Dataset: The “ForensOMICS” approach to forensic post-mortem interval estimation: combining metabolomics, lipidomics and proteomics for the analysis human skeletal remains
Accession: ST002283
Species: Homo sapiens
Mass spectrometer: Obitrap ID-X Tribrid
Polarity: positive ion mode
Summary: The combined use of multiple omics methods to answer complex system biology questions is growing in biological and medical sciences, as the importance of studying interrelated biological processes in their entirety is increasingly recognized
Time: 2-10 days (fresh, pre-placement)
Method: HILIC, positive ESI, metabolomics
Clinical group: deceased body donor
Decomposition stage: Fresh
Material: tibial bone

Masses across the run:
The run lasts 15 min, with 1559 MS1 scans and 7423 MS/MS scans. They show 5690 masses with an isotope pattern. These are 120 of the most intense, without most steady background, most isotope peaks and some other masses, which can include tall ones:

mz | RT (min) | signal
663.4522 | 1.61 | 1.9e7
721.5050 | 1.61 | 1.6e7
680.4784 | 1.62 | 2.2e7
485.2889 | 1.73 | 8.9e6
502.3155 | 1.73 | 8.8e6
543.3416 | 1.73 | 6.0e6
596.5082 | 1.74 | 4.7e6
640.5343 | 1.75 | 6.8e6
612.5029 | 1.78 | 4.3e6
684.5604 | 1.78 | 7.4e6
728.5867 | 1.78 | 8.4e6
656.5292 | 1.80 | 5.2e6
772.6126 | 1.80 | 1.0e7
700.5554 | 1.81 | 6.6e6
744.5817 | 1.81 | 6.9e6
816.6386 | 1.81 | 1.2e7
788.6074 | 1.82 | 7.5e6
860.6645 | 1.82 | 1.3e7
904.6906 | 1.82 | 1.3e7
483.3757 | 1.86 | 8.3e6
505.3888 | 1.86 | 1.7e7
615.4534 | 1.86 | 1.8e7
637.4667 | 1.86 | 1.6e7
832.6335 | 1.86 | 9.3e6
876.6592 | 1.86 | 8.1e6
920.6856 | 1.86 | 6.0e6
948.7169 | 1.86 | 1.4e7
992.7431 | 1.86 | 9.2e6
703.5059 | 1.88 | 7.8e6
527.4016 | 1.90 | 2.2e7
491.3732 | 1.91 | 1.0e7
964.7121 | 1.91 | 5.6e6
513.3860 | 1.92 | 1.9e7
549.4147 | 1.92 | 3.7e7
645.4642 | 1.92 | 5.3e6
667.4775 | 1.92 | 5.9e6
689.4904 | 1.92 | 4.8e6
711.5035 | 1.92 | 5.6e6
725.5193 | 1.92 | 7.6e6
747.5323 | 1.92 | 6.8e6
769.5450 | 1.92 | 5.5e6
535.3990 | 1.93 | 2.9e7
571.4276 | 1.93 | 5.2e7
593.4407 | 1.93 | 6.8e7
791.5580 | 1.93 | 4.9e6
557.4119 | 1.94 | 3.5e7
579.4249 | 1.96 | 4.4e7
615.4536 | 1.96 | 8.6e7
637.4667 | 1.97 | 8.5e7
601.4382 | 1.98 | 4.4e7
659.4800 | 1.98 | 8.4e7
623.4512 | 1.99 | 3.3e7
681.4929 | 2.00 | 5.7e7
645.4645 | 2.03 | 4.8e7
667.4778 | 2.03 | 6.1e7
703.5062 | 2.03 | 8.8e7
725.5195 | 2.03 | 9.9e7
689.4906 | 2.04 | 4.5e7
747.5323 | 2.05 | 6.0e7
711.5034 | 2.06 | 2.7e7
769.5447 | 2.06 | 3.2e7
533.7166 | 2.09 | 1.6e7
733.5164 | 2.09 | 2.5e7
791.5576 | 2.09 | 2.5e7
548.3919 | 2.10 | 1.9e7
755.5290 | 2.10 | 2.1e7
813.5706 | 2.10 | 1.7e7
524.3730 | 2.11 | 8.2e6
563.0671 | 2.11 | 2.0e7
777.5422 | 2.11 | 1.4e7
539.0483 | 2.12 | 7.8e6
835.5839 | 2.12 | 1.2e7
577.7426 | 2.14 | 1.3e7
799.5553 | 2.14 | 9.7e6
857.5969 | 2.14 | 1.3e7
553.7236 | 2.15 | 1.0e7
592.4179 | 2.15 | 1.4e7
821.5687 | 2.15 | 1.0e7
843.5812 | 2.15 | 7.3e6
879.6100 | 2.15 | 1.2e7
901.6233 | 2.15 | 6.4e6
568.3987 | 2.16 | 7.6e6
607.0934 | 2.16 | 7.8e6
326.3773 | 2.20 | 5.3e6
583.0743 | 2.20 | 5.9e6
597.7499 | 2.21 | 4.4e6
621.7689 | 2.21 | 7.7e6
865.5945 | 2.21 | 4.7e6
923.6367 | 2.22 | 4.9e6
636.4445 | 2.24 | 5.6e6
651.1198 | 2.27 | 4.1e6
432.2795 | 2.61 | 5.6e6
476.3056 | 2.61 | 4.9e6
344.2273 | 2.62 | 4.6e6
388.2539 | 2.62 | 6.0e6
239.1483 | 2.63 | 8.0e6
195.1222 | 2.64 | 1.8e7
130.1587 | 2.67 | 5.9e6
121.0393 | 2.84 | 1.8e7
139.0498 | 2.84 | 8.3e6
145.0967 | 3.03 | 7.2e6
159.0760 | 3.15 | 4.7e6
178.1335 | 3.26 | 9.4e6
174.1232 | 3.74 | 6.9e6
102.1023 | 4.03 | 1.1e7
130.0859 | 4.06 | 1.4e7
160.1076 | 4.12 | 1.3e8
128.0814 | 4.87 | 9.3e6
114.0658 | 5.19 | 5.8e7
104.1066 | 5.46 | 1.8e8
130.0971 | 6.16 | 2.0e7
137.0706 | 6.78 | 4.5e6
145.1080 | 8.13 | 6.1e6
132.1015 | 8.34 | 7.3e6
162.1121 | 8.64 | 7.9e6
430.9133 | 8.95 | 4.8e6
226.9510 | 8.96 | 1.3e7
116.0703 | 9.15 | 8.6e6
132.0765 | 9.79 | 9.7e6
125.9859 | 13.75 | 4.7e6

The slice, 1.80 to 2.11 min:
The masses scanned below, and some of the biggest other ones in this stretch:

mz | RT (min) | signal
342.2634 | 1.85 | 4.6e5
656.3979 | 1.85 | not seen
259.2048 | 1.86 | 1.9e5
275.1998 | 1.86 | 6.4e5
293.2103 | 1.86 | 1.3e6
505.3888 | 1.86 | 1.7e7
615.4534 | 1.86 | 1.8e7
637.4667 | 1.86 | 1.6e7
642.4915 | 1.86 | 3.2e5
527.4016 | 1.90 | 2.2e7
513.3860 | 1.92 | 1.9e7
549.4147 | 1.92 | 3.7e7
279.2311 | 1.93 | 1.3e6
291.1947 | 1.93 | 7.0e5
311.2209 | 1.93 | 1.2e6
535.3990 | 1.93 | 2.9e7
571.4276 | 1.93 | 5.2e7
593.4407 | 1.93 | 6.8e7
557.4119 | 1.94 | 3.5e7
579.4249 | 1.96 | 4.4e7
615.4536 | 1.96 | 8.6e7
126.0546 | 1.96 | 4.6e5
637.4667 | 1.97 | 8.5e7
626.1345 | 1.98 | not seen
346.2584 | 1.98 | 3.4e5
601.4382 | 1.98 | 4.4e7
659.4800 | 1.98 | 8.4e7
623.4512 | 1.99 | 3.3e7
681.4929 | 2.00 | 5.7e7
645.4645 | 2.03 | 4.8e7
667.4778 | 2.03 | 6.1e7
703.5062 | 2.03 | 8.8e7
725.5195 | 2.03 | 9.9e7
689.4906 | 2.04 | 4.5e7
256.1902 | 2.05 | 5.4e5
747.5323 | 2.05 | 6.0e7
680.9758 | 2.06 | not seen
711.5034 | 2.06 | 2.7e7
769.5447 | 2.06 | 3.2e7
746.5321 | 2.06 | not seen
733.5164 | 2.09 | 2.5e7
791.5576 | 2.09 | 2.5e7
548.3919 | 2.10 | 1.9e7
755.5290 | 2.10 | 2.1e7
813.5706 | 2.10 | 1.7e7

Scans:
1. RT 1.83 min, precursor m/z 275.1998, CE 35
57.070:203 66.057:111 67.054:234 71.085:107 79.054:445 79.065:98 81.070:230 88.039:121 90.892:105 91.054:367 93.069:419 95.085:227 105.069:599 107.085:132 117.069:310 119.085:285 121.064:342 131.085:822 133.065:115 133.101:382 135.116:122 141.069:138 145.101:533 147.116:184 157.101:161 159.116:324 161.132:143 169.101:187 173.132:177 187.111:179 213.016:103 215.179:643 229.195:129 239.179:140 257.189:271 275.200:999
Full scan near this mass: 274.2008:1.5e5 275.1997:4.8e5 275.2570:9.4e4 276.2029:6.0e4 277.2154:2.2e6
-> Ion formula C18H27O2+; adduct and structure open. (p = 1.00).
Peaks:
275.200 precursor
257.189 C18H25O+ (loss of H2O)
239.179 C18H23+ (loss of 2 H2O)
229.195 C17H25+ (loss of CH2O2)
215.179 C16H23+ (loss of C2H4O2)
187.111 C13H15O+ (loss of C5H12O)
173.132 C13H17+
161.132 C12H17+
159.116 C12H15+
157.101 C12H13+
147.116 C11H15+
145.101 C11H13+
141.069 C11H9+
135.116 C10H15+
133.101 C10H13+
133.065 C9H9O+
131.085 C10H11+
121.064 C8H9O+
119.085 C9H11+
117.069 C9H9+
107.085 C8H11+
105.069 C8H9+
95.085 C7H11+
93.069 C7H9+
91.054 C7H7+
81.070 C6H9+
79.054 C6H7+
71.085 C5H11+
67.054 C5H7+
57.070 C4H9+

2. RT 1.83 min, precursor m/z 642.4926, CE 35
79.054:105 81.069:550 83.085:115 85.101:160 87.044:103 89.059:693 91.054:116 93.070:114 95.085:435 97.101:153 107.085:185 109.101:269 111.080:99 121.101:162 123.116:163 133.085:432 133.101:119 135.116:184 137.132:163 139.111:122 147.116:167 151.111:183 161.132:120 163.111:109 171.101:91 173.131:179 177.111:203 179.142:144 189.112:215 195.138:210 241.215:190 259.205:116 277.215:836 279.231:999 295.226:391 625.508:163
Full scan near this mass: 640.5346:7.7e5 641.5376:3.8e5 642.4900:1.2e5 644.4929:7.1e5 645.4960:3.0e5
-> Tentative composition C36H68NO8+. A better scan would help confirm this. (p = 0.88).
Peaks:
295.226 C18H31O3+
279.231 C18H31O2+
277.215 C18H29O2+
259.205 C18H27O+
241.215 C15H29O2+
195.138 C12H19O2+
189.112 C9H17O4+
179.142 C12H19O+
173.131 C13H17+
171.101 C9H15O3+
163.111 C11H15O+
161.132 C12H17+
151.111 C10H15O+
147.116 C11H15+
139.111 C9H15O+
137.132 C10H17+
135.116 C10H15+
133.101 C10H13+
123.116 C9H15+
121.101 C9H13+
111.080 C7H11O+
109.101 C8H13+
107.085 C8H11+
97.101 C7H13+
95.085 C7H11+
93.070 C7H9+
91.054 C7H7+
87.044 C4H7O2+
85.101 C6H13+
83.085 C6H11+
81.069 C6H9+
79.054 C6H7+

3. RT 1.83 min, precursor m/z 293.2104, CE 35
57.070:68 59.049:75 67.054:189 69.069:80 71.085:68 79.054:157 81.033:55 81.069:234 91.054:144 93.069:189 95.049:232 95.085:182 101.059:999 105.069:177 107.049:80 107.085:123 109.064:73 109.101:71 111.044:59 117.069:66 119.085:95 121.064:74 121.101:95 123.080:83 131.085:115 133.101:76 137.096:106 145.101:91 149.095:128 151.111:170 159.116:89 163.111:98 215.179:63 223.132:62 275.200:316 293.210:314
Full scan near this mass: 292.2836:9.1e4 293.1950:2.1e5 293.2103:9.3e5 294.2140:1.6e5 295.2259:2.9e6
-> Ion formula C18H29O3+; adduct and structure open. (p = 1.00).
Peaks:
293.210 precursor
275.200 C18H27O2+ (loss of H2O)
223.132 C13H19O3+ (loss of C5H10)
215.179 C16H23+ (loss of C2H6O3)
163.111 C11H15O+
159.116 C12H15+
151.111 C10H15O+
149.095 C10H13O+
145.101 C11H13+
137.096 C9H13O+
133.101 C10H13+
131.085 C10H11+
123.080 C8H11O+
121.101 C9H13+
121.064 C8H9O+
119.085 C9H11+
117.069 C9H9+
111.044 C6H7O2+
109.101 C8H13+
109.064 C7H9O+
107.085 C8H11+
107.049 C7H7O+
105.069 C8H9+
101.059 C5H9O2+
95.085 C7H11+
95.049 C6H7O+
93.069 C7H9+
91.054 C7H7+
81.069 C6H9+
81.033 C5H5O+
79.054 C6H7+
71.085 C5H11+
69.069 C5H9+
67.054 C5H7+
59.049 C3H7O+
57.070 C4H9+

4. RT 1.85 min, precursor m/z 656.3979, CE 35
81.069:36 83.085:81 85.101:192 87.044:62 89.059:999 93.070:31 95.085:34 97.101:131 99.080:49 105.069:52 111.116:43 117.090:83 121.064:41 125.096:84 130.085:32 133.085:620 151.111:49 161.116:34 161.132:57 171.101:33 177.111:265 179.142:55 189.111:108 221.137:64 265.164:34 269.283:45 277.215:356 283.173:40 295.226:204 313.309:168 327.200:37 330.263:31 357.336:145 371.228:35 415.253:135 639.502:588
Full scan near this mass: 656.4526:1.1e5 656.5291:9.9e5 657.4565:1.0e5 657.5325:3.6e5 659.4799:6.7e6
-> Likely formula C34H54O11 ([M+NH4]+, ion C34H58NO11+). A better scan would help confirm this. (p = 0.87).
Peaks:
415.253 C18H39O10+
357.336 C22H45O3+
313.309 C20H41O2+
295.226 C18H31O3+
277.215 C18H29O2+
269.283 C18H37O+
221.137 C10H21O5+
189.111 C9H17O4+
179.142 C12H19O+
177.111 C8H17O4+
161.132 C12H17+
151.111 C10H15O+
133.085 C6H13O3+
125.096 C8H13O+
121.064 C8H9O+
117.090 C6H13O2+
111.116 C8H15+
105.069 C8H9+
99.080 C6H11O+
97.101 C7H13+
89.059 C4H9O2+
87.044 C4H7O2+
85.101 C6H13+
83.085 C6H11+

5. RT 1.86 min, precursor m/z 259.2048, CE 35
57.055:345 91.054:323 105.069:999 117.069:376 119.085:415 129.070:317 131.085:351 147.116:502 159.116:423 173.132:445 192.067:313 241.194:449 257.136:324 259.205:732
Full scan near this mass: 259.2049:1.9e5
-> Ion formula C18H27O+; adduct and structure open. (p = 0.99).
Peaks:
259.205 precursor
241.194 C18H25+ (loss of H2O)
173.132 C13H17+ (loss of C5H10O)
159.116 C12H15+
147.116 C11H15+
131.085 C10H11+
129.070 C10H9+
119.085 C9H11+
117.069 C9H9+
105.069 C8H9+
91.054 C7H7+

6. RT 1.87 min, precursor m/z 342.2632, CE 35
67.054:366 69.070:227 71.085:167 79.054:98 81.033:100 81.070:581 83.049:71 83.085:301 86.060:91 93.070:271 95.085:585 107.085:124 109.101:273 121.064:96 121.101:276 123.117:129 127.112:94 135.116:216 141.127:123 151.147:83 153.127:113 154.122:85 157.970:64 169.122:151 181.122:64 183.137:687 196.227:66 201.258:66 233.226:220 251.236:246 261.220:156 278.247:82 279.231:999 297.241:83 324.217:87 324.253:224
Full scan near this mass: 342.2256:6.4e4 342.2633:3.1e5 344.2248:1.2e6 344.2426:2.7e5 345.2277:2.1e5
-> Ion formula C19H36NO4+; adduct and structure open. (p = 0.99).
Peaks:
324.253 C19H34NO3+ (loss of H2O)
297.241 C18H33O3+ (loss of CH3NO)
279.231 C18H31O2+ (loss of CH5NO2)
278.247 C18H32NO+ (loss of CH2O2 + H2O)
261.220 C18H29O+
251.236 C17H31O+ (loss of C2H5NO3)
233.226 C17H29+
183.137 C11H19O2+
181.122 C11H17O2+
169.122 C10H17O2+
154.122 C9H16NO+
153.127 C10H17O+
151.147 C11H19+
141.127 C9H17O+
135.116 C10H15+
127.112 C8H15O+
123.117 C9H15+
121.101 C9H13+
121.064 C8H9O+
109.101 C8H13+
107.085 C8H11+
95.085 C7H11+
93.070 C7H9+
86.060 C4H8NO+
83.085 C6H11+
83.049 C5H7O+
81.070 C6H9+
81.033 C5H5O+
79.054 C6H7+
71.085 C5H11+
69.070 C5H9+
67.054 C5H7+

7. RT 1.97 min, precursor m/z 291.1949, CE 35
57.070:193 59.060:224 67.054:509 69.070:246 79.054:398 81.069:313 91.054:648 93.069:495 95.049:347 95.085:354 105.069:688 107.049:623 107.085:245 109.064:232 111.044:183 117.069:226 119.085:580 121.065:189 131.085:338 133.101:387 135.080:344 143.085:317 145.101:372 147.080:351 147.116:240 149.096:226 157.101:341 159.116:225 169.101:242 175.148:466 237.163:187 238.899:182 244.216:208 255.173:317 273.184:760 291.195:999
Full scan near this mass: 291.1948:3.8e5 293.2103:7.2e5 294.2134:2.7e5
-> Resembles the [M+H-2H2O]+ spectrum of FA 18:2;O3 (m/z 293.2111); the precursor differs by -H2. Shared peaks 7, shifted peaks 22. Ion formula C18H27O3+. The scaffold is a hypothesis.
Peaks:
291.195 precursor
273.184 C18H25O2+ (loss of H2O)
255.173 C18H23O+ (loss of 2 H2O)
237.163 C18H21+ (loss of 3 H2O)
159.116 C12H15+
157.101 C12H13+
149.096 C10H13O+
147.116 C11H15+
147.080 C10H11O+
145.101 C11H13+
143.085 C11H11+
135.080 C9H11O+
133.101 C10H13+
131.085 C10H11+
121.065 C8H9O+
119.085 C9H11+
117.069 C9H9+
109.064 C7H9O+
107.085 C8H11+
107.049 C7H7O+
105.069 C8H9+
95.085 C7H11+
95.049 C6H7O+
93.069 C7H9+
91.054 C7H7+
81.069 C6H9+
79.054 C6H7+
69.070 C5H9+
67.054 C5H7+

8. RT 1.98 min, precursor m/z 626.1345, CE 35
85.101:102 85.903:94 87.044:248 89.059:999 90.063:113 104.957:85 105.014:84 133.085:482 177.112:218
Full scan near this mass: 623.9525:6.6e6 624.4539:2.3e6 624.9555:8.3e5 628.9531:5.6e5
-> Ranked ion formulas (unconfirmed): C26H28NO17+ 0.62. Assuming C26H28NO17+: assigned ions: 177.112 C8H17O4+, 133.085 C6H13O3+, 89.059 C4H9O2+, 87.044 C4H7O2+, 85.101 C6H13+.

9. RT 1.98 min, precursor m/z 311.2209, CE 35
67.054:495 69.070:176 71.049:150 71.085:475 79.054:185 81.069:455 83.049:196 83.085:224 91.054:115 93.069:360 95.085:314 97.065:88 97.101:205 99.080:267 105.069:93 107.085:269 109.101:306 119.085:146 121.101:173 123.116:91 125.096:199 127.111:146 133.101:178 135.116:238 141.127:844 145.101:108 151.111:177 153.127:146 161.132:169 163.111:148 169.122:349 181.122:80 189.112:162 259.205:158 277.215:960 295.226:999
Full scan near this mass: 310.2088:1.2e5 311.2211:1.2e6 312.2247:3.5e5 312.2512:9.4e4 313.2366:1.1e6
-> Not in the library, but it fragments like FA 18:3;O offset by +15.9949 = +O. 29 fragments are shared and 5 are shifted. Likely C18H30O4, observed as [M+H]+. The scaffold is a hypothesis.
Peaks:
181.122 C11H17O2+
169.122 C10H17O2+
163.111 C11H15O+
161.132 C12H17+
153.127 C10H17O+
151.111 C10H15O+
145.101 C11H13+
135.116 C10H15+
133.101 C10H13+
125.096 C8H13O+
123.116 C9H15+
121.101 C9H13+
119.085 C9H11+
109.101 C8H13+
107.085 C8H11+
105.069 C8H9+
99.080 C6H11O+
97.101 C7H13+
97.065 C6H9O+
95.085 C7H11+
93.069 C7H9+
91.054 C7H7+
83.085 C6H11+
83.049 C5H7O+
81.069 C6H9+
79.054 C6H7+
71.085 C5H11+
71.049 C4H7O+
69.070 C5H9+
67.054 C5H7+

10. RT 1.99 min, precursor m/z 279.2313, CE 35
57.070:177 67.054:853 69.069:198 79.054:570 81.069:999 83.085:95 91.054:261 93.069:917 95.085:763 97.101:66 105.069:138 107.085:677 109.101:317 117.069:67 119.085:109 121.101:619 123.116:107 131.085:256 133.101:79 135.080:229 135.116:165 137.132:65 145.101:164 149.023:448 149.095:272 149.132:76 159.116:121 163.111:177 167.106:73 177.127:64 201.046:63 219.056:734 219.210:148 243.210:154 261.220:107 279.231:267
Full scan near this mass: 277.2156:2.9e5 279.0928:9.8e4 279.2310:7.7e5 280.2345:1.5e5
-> Ion formula C18H31O2+; adduct and structure open. (p = 1.00).
Peaks:
279.231 precursor
261.220 C18H29O+ (loss of H2O)
243.210 C18H27+ (loss of 2 H2O)
219.210 C16H27+ (loss of C2H4O2)
177.127 C12H17O+
167.106 C10H15O2+
163.111 C11H15O+
149.132 C11H17+
149.095 C10H13O+
145.101 C11H13+
137.132 C10H17+
135.116 C10H15+
135.080 C9H11O+
133.101 C10H13+
131.085 C10H11+
123.116 C9H15+
121.101 C9H13+
119.085 C9H11+
117.069 C9H9+
109.101 C8H13+
107.085 C8H11+
105.069 C8H9+
97.101 C7H13+
95.085 C7H11+
93.069 C7H9+
91.054 C7H7+
83.085 C6H11+
81.069 C6H9+
79.054 C6H7+
69.069 C5H9+
67.054 C5H7+
57.070 C4H9+

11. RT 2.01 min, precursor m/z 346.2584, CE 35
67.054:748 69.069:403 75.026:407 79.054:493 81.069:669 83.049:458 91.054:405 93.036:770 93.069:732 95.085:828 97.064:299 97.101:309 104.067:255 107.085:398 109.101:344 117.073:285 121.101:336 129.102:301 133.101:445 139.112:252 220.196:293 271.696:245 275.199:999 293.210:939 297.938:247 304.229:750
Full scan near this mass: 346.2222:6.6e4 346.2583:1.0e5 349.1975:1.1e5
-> Tentative composition C18H36NO5+. (p = 0.59).
Peaks:
293.210 C18H29O3+ (loss of 2 H2O + NH3)
275.199 C18H27O2+
139.112 C9H15O+
133.101 C10H13+
121.101 C9H13+
109.101 C8H13+
107.085 C8H11+
97.101 C7H13+
97.064 C6H9O+
95.085 C7H11+
93.069 C7H9+
91.054 C7H7+
83.049 C5H7O+
81.069 C6H9+
79.054 C6H7+
69.069 C5H9+
67.054 C5H7+

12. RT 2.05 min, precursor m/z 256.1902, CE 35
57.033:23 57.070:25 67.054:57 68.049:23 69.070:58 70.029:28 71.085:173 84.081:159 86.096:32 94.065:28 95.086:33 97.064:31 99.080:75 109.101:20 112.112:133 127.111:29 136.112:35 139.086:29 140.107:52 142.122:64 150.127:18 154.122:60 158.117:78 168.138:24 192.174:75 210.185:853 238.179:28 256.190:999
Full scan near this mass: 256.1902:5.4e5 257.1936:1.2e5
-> Likely formula C14H25NO3 ([M+H]+, ion C14H26NO3+). (p = 0.99). Likely class: Carboxylic acids and derivatives.
Peaks:
256.190 precursor
210.185 C13H24NO+ (loss of CH2O2)
192.174 C13H22N+ (loss of CH2O2 + H2O)
158.117 C8H16NO2+ (loss of C6H10O)
154.122 C9H16NO+
142.122 C8H16NO+
140.107 C8H14NO+
136.112 C9H14N+
112.112 C7H14N+
99.080 C6H11O+
84.081 C5H10N+
71.085 C5H11+
69.070 C5H9+
67.054 C5H7+

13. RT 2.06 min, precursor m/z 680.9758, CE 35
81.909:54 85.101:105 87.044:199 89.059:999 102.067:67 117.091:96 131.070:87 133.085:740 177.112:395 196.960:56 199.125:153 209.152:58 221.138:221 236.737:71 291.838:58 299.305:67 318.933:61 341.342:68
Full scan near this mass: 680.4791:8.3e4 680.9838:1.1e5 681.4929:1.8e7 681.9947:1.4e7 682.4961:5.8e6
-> Not annotated.

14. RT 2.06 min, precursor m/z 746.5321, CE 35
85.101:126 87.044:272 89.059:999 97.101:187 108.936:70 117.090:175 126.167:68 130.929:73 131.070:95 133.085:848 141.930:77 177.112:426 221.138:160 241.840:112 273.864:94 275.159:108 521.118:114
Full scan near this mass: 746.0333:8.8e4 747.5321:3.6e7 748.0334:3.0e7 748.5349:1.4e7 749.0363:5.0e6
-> Ranked ion formulas (unconfirmed): C40H77NO9P+ 0.70. Top candidate: [M+H]+ of C40H76NO9P. Assuming C40H77NO9P+: fragments: 131.070 C6H11O3+, 117.090 C6H13O2+, 97.101 C7H13+, 87.044 C4H7O2+, 85.101 C6H13+.

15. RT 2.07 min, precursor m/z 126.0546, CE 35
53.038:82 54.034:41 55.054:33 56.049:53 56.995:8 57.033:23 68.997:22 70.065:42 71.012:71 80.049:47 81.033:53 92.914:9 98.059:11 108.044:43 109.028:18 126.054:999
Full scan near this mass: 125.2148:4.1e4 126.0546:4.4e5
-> Likely formula C6H7NO2 ([M+H]+, ion C6H8NO2+). (p = 0.99).
Peaks:
126.054 precursor
109.028 C6H5O2+ (loss of NH3)
108.044 C6H6NO+ (loss of H2O)
98.059 C5H8NO+ (loss of CO)
81.033 C5H5O+ (loss of CH3NO)
80.049 C5H6N+ (loss of CH2O2)
71.012 C3H3O2+ (loss of C3H5N)
70.065 C4H8N+ (loss of C2O2)
68.997 C3HO2+ (loss of C3H7N)
57.033 C3H5O+ (loss of C3H3NO)
56.049 C3H6N+ (loss of C3H2O2)
55.054 C4H7+ (loss of C2HNO2)
54.034 C3H4N+ (loss of C3H4O2)
53.038 C4H5+ (loss of C2H3NO2)
Chance of each structure for C6H7NO2 [M+H]+:
2-methyl-4H-1,4-oxazepin-5-one, CC1=CNC(=O)C=CO1, p=0.06
Cc1occc(=O)c1N (in silico), p=0.04
Cc1c(N)occc1=O (in silico), p=0.03
other, p=0.87

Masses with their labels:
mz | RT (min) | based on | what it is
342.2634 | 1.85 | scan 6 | C19H36NO4+
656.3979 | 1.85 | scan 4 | probably C34H54O11 [M+NH4]+ (not in the survey scan, so doubtful)
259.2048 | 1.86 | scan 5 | C18H27O+
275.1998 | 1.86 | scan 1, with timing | C18H27O2+, probably an in-source fragment of the molecule that gives 293.2103 (C18H29O3+)
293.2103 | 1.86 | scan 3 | C18H29O3+
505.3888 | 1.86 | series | likely an ethoxylated polymer, one of a series with steps of C2H4O
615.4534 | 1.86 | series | likely an ethoxylated polymer, one of a series with steps of C2H4O
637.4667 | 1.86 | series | likely an ethoxylated polymer, one of a series with steps of C2H4O
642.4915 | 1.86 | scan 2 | tentatively C36H68NO8+
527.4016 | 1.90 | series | likely an ethoxylated polymer, one of a series with steps of C2H4O
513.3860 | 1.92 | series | likely an ethoxylated polymer, one of a series with steps of C2H4O
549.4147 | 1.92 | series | likely an ethoxylated polymer, one of a series with steps of C2H4O
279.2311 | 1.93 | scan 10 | C18H31O2+
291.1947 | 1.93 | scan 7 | C18H27O3+
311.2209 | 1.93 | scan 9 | probably C18H30O4 [M+H]+
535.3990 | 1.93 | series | likely an ethoxylated polymer, one of a series with steps of C2H4O
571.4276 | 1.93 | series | likely an ethoxylated polymer, one of a series with steps of C2H4O
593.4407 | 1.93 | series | likely an ethoxylated polymer, one of a series with steps of C2H4O
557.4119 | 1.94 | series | likely an ethoxylated polymer, one of a series with steps of C2H4O
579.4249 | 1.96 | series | likely an ethoxylated polymer, one of a series with steps of C2H4O
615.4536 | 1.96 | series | likely an ethoxylated polymer, one of a series with steps of C2H4O
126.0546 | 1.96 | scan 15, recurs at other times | probably C6H7NO2 [M+H]+ (perhaps background, or a peak's tail)
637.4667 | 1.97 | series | likely an ethoxylated polymer, one of a series with steps of C2H4O
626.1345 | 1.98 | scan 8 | unknown
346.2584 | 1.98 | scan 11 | tentatively C18H36NO5+
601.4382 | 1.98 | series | likely an ethoxylated polymer, one of a series with steps of C2H4O
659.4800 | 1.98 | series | likely an ethoxylated polymer, one of a series with steps of C2H4O
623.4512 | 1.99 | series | likely an ethoxylated polymer, one of a series with steps of C2H4O
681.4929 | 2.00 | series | likely an ethoxylated polymer, one of a series with steps of C2H4O
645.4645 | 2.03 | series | likely an ethoxylated polymer, one of a series with steps of C2H4O
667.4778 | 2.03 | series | likely an ethoxylated polymer, one of a series with steps of C2H4O
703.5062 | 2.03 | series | likely an ethoxylated polymer, one of a series with steps of C2H4O
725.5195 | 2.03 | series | likely an ethoxylated polymer, one of a series with steps of C2H4O
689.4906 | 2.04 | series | likely an ethoxylated polymer, one of a series with steps of C2H4O
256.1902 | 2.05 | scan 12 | probably C14H25NO3 [M+H]+
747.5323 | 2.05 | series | likely an ethoxylated polymer, one of a series with steps of C2H4O
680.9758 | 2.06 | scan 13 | unknown
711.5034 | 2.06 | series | likely an ethoxylated polymer, one of a series with steps of C2H4O
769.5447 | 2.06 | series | likely an ethoxylated polymer, one of a series with steps of C2H4O
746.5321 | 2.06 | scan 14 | unknown
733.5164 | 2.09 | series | likely an ethoxylated polymer, one of a series with steps of C2H4O
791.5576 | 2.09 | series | likely an ethoxylated polymer, one of a series with steps of C2H4O
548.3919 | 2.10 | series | likely an ethoxylated polymer, one of a series with steps of C2H4O
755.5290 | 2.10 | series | likely an ethoxylated polymer, one of a series with steps of C2H4O
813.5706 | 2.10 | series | likely an ethoxylated polymer, one of a series with steps of C2H4O